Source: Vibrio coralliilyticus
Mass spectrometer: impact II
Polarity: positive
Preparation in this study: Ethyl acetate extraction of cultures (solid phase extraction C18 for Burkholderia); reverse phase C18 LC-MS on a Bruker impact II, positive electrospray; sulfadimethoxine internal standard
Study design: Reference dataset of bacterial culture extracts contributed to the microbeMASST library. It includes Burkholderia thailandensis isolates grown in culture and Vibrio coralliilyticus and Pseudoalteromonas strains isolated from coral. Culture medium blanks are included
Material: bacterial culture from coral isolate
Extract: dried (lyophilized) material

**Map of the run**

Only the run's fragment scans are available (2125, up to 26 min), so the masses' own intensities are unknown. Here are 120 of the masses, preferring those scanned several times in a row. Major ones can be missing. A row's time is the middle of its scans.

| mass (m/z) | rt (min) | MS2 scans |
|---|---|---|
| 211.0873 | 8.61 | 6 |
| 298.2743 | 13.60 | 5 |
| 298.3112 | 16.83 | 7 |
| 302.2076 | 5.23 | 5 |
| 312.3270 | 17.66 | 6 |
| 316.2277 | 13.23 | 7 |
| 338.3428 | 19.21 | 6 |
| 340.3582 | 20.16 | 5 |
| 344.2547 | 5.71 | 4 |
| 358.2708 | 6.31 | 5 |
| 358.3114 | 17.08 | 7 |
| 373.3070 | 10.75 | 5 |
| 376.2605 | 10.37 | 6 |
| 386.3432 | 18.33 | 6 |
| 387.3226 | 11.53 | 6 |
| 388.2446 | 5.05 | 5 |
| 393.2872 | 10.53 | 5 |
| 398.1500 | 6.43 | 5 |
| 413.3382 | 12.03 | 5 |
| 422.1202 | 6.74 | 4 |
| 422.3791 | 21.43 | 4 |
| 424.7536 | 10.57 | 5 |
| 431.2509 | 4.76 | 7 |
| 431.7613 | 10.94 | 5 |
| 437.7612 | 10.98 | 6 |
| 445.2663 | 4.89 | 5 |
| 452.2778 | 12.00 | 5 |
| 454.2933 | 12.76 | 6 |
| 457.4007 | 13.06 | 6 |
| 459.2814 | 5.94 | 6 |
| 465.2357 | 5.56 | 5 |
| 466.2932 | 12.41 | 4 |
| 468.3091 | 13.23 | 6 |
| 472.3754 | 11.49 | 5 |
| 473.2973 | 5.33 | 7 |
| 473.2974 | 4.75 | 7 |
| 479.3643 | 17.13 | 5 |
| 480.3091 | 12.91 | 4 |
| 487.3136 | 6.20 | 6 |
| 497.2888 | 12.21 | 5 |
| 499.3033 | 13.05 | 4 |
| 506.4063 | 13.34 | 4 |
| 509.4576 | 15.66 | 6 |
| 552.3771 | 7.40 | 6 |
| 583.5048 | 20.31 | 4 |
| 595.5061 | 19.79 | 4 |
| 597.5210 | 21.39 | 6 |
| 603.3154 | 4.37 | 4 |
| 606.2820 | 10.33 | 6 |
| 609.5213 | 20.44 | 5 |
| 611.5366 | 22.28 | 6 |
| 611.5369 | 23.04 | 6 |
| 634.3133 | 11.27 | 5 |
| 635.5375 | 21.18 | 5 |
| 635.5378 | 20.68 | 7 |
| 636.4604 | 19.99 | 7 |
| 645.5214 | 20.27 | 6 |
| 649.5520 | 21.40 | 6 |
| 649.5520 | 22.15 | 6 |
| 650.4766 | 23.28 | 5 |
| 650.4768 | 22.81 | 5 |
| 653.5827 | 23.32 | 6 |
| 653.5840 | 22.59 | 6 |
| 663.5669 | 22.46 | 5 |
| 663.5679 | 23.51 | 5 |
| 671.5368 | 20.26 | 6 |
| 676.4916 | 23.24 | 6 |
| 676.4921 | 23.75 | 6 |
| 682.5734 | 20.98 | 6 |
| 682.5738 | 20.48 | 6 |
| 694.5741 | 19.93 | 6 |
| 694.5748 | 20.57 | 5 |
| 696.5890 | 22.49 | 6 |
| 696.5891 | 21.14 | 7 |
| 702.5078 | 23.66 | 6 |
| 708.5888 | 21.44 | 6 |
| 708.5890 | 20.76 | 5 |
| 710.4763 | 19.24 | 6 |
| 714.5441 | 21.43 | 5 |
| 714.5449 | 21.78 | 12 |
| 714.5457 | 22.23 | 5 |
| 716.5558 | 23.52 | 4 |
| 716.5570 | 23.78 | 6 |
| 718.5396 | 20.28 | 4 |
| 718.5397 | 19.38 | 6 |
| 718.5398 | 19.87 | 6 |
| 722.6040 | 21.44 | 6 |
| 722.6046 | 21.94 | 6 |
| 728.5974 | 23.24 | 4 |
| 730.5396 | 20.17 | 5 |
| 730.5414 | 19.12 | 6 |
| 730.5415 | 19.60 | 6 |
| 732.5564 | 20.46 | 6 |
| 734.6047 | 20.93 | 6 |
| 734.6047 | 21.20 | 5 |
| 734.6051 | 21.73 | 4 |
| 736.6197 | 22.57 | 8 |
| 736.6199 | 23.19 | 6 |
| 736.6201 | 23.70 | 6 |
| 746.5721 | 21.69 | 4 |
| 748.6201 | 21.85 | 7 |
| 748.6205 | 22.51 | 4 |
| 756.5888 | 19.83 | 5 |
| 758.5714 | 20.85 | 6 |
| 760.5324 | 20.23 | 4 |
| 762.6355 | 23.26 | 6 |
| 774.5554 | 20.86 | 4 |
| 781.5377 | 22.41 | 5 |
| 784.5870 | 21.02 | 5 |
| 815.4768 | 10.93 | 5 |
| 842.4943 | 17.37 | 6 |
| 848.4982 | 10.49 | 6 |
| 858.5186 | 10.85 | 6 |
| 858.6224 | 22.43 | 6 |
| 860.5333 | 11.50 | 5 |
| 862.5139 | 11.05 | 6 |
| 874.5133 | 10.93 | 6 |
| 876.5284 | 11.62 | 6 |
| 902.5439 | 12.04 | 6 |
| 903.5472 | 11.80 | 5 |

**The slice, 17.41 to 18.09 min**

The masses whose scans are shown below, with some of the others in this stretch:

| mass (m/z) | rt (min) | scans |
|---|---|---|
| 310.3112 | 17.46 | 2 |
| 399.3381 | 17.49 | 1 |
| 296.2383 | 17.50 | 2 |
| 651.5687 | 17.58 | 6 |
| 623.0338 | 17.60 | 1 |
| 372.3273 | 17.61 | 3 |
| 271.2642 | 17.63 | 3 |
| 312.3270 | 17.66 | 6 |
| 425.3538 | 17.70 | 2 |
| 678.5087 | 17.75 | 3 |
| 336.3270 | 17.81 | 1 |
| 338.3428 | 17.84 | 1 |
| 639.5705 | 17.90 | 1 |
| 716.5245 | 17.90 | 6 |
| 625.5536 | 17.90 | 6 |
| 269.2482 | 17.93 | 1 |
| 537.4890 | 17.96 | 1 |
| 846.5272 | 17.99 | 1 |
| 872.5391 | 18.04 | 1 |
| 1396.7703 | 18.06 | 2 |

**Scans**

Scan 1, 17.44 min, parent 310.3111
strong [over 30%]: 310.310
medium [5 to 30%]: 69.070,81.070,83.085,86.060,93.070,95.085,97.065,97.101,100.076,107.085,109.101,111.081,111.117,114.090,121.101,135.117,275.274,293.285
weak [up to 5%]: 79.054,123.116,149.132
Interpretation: Neutral losses: NH3 to 293.285, H2O + NH3 to 275.274. Ion C20H40NO+, likely [M+H]+ of C20H39NO; structure open.

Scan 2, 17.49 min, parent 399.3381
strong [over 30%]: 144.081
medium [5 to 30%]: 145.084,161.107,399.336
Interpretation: [M+H]+ of C26H42N2O; a weak lead is N-Palmitoyltryptamine, CCCCCCCCCCCCCCCC(=O)NCCc1c[nH]c2ccccc12 or something close to it. Likely class: Indoles and derivatives.

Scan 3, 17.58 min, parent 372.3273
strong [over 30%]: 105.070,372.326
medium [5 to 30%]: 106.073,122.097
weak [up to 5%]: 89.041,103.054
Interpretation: Ion C25H42NO+, likely [M+H]+ of C25H41NO; structure open. Likely class: Benzene and substituted derivatives.

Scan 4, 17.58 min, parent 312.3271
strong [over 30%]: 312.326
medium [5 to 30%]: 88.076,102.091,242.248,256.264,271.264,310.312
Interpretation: Ion C20H42NO+, likely [M+H]+ of C20H41NO; structure open.
Ranked candidates for C20H41NO [M+H]+:
amylamine-C15:0, CCCCCCCCCCCCCCC(=O)NCCCCC: 14%
CCCCCCCCCCCCCCC(=O)NCCC(C)C (in silico): 10%
CCCCCCCCCCCCCCC(=O)NCC(C)CC (in silico): 6%
not listed: 70%

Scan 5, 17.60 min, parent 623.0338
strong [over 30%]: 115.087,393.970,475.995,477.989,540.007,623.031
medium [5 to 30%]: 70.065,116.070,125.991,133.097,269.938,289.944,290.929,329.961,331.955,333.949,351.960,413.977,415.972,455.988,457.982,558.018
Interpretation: Low-mass fragments fit 133.097 C5H13N2O2+, 116.070 C5H10NO2+, 115.087 C5H11N2O+, 70.065 C4H8N+. Often a marker: 70.065 (proline immonium); isomers are possible.

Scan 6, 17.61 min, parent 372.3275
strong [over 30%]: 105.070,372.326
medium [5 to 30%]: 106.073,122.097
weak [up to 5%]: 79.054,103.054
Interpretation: Ion C25H42NO+, likely [M+H]+ of C25H41NO; structure open.

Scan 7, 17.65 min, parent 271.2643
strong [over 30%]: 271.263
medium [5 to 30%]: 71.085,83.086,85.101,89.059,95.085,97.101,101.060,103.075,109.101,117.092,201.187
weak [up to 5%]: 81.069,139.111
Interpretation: Ion C17H35O2+, likely [M+H]+ of C17H34O2; structure open.

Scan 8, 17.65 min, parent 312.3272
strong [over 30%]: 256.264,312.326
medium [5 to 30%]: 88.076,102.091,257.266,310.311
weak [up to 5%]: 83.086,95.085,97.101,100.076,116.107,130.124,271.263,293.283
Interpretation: Neutral losses: C4H8 to 256.264. Ion C20H42NO+, likely [M+H]+ of C20H41NO; structure open.
Ranked candidates for C20H41NO [M+H]+:
Palmitamide, N-isobutyl-, CCCCCCCCCCCCCCCC(=O)NCC(C)C: 9%
N-butylhexadecanamide, CCCCCCCCCCCCCCCC(=O)NCCCC: 8%
not listed: 83%

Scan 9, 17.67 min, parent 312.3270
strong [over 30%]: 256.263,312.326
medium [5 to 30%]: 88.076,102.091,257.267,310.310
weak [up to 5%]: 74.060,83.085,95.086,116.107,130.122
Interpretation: Neutral losses: C4H8 to 256.263. Ion C20H42NO+, likely [M+H]+ of C20H41NO; structure open.
Ranked candidates for C20H41NO [M+H]+:
Palmitamide, N-isobutyl-, CCCCCCCCCCCCCCCC(=O)NCC(C)C: 9%
N-butylhexadecanamide, CCCCCCCCCCCCCCCC(=O)NCCCC: 8%
not listed: 83%

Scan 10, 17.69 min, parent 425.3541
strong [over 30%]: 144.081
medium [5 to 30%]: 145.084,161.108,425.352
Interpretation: Tentatively the lipid FA 18:1 amide of tryptamine (C28H44N2O, [M+H]+).

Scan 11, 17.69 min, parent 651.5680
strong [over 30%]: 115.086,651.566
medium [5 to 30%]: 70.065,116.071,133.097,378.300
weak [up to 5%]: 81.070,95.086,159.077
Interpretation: [M+H]+ of C39H74N2O5; a weak lead is CCCCCCCCC=CCCCCCCCCCCCC(=O)OC(CCCCC)CCCCCC(=O)NC(CCCN)C(=O)O or something close to it. Likely class: Carboxylic acids and derivatives.

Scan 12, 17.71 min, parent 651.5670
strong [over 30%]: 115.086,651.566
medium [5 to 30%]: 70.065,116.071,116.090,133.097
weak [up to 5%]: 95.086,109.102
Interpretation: [M+H]+ of C39H74N2O5; a weak lead is CCCCCCCCC=CCCCCCCCCCCCC(=O)OC(CCCCC)CCCCCC(=O)NC(CCCN)C(=O)O or something close to it.

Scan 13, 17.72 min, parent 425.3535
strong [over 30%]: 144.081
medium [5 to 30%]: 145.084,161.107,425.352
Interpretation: Tentatively the lipid FA 18:1 amide of tryptamine (C28H44N2O, [M+H]+).

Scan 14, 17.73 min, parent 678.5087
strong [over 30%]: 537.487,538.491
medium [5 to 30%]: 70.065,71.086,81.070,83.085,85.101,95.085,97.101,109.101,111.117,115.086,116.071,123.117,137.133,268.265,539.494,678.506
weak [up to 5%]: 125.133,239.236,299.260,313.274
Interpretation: PE 31:0, C36H72NO8P, [M+H]+; phosphatidylethanolamine by its class-specific fragments. Only the total of carbons and double bonds is known.

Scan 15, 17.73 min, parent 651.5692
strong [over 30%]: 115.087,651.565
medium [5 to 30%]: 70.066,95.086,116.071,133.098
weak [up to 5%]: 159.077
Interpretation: [M+H]+ of C39H74N2O5; a weak lead is CCCCCCCCC=CCCCCCCCCCCCC(=O)OC(CCCCC)CCCCCC(=O)NC(CCCN)C(=O)O or something close to it.

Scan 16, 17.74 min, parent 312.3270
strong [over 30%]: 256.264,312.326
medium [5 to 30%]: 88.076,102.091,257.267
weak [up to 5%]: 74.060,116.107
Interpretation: Ion formula C20H42NO+; adduct and structure open.

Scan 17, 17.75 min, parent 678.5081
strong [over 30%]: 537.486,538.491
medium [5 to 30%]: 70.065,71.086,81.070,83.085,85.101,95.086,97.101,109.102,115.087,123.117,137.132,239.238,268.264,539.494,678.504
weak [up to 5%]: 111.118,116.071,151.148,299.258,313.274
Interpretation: Level 3: PE 31:0 | C36H72NO8P | [M+H]+. Only the total of carbons and double bonds is known.

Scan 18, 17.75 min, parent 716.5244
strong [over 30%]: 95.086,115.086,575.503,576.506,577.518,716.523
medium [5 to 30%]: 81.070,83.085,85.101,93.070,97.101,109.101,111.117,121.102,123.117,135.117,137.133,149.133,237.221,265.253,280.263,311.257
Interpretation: [M+H]+ of PE 34:2, C39H74NO8P (rule-based lipid annotation). Only the total of carbons and double bonds is known.

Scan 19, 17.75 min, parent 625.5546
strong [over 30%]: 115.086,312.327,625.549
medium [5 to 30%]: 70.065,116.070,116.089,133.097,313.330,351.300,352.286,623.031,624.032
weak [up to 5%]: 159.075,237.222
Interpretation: Ion C37H73N2O5+, likely [M+H]+ of C37H72N2O5; structure open.
Ranked candidates for C37H72N2O5 [M+H]+:
CCCCCCCCCCCCCCCC(=O)OC(CCCCCCCCCCCCC)CC(=O)NC(CCCN)C(=O)O: 20%
CCCCCCCCCCCCCCCC(=O)OC(CCCCCCCC)CCCCCCC(=O)NC(CCCN)C(=O)O: 5%
not listed: 75%

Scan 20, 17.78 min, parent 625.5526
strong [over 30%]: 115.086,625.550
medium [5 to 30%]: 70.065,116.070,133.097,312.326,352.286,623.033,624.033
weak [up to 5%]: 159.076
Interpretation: Ion C37H73N2O5+, likely [M+H]+ of C37H72N2O5; structure open.
Ranked candidates for C37H72N2O5 [M+H]+:
CCCCCCCCCCCCCCCC(=O)OC(CCCCCCCCCCCCC)CC(=O)NC(CCCN)C(=O)O: 20%
CCCCCCCCCCCCCCCC(=O)OC(CCCCCCCC)CCCCCCC(=O)NC(CCCN)C(=O)O: 5%
not listed: 75%

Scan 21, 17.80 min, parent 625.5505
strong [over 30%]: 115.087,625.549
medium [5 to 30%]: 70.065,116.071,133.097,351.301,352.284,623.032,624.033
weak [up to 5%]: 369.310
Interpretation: Ion C37H73N2O5+, likely [M+H]+ of C37H72N2O5; structure open. Likely class: Carboxylic acids and derivatives.
Ranked candidates for C37H72N2O5 [M+H]+:
CCCCCCCCCCCCCCCC(=O)OC(CCCCCCCCCCCCC)CC(=O)NC(CCCN)C(=O)O: 20%
CCCCCCCCCCCCCCCC(=O)OC(CCCCCCCC)CCCCCCC(=O)NC(CCCN)C(=O)O: 5%
not listed: 75%

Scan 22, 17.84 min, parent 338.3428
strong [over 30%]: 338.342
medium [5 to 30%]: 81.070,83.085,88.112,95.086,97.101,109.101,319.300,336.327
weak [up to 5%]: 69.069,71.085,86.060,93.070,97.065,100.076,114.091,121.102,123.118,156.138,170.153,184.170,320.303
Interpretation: Ion formula C22H44NO+; adduct and structure open. Possibly formed in the source.

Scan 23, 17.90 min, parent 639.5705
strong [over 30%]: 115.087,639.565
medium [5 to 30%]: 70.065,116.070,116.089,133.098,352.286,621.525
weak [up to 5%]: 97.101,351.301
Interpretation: Ion C38H75N2O5+, likely [M+H]+ of C38H74N2O5; structure open. Likely class: Carboxylic acids and derivatives.
Ranked candidates for C38H74N2O5 [M+H]+:
CCCCCCCCCCCCCCCCC(=O)OC(CCCCCCCCCCCCC)CC(=O)NC(CCCN)C(=O)O (in silico): 8%
CCCCCCCCCCCCCCCCC(=O)OC(CCCCCCCC)CCCCCCC(=O)NC(CCCN)C(=O)O: 3%
CC(C)CCCCCCCCCCCCCC(=O)OC(CCCCCCCCCCC(C)C)CC(=O)NC(CCCN)C(=O)O (in silico): 3%
not listed: 86%

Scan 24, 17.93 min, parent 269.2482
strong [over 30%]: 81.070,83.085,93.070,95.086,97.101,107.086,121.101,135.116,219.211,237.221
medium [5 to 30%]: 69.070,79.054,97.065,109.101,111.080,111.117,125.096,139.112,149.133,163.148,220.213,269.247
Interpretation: Ion formula C17H33O2+; adduct and structure open. Possibly formed in the source.

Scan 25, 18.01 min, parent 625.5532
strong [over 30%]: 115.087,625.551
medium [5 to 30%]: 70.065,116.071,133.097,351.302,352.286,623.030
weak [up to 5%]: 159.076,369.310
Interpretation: Ion C37H73N2O5+, likely [M+H]+ of C37H72N2O5; structure open. Likely class: Carboxylic acids and derivatives.
Ranked candidates for C37H72N2O5 [M+H]+:
CCCCCCCCCCCCCCCC(=O)OC(CCCCCCCCCCCCC)CC(=O)NC(CCCN)C(=O)O: 20%
CCCCCCCCCCCCCCCC(=O)OC(CCCCCCCC)CCCCCCC(=O)NC(CCCN)C(=O)O: 5%
not listed: 75%

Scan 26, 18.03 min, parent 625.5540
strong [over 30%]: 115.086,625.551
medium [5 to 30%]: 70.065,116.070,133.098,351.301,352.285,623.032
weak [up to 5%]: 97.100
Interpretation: Ion C37H73N2O5+, likely [M+H]+ of C37H72N2O5; structure open.
Ranked candidates for C37H72N2O5 [M+H]+:
CCCCCCCCCCCCCCCC(=O)OC(CCCCCCCCCCCCC)CC(=O)NC(CCCN)C(=O)O: 20%
CCCCCCCCCCCCCCCC(=O)OC(CCCCCCCC)CCCCCCC(=O)NC(CCCN)C(=O)O: 5%
not listed: 75%

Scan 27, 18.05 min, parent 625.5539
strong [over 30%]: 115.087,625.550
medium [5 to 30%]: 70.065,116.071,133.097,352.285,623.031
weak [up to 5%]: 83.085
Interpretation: Ion C37H73N2O5+, likely [M+H]+ of C37H72N2O5; structure open.
Ranked candidates for C37H72N2O5 [M+H]+:
CCCCCCCCCCCCCCCC(=O)OC(CCCCCCCCCCCCC)CC(=O)NC(CCCN)C(=O)O: 20%
CCCCCCCCCCCCCCCC(=O)OC(CCCCCCCC)CCCCCCC(=O)NC(CCCN)C(=O)O: 5%
not listed: 75%

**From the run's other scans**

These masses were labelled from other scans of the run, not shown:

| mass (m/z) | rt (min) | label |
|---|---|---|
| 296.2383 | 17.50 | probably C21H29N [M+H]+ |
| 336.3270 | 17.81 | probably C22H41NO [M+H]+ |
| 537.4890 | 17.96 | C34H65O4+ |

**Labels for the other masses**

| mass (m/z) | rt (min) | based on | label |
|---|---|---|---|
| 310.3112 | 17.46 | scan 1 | probably C20H39NO [M+H]+ |
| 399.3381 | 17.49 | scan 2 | tentatively N-Palmitoyltryptamine or an isomer, C26H42N2O [M+H]+ |
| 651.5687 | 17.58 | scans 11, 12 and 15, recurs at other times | tentatively CCCCCCCCC=CCCCCCCCCCCCC(=O)OC(CCCCC)CCCCCC(=O)NC(CCCN)C(=O)O or an isomer, C39H74N2O5 [M+H]+ (perhaps background, or a peak's tail) |
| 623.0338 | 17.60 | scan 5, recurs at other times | not assigned (perhaps background, or a peak's tail) |
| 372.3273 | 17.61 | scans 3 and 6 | probably C25H41NO [M+H]+ |
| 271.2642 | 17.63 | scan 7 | probably C17H34O2 [M+H]+ |
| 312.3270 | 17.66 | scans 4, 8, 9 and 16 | probably C20H41NO [M+H]+ |
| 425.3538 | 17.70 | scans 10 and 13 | tentatively FA 18:1 amide of tryptamine, C28H44N2O [M+H]+ |
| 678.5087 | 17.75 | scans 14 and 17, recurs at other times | PE 31:0, C36H72NO8P [M+H]+ (perhaps background, or a peak's tail) |
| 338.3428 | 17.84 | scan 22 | C22H44NO+ |
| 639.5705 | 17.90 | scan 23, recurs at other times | probably C38H74N2O5 [M+H]+ (perhaps background, or a peak's tail) |
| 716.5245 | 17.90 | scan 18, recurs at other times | PE 34:2, C39H74NO8P [M+H]+ (perhaps background, or a peak's tail) |
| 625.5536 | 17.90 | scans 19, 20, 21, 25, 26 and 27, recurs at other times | probably C37H72N2O5 [M+H]+ (perhaps background, or a peak's tail) |
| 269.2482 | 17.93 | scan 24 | C17H33O2+ |
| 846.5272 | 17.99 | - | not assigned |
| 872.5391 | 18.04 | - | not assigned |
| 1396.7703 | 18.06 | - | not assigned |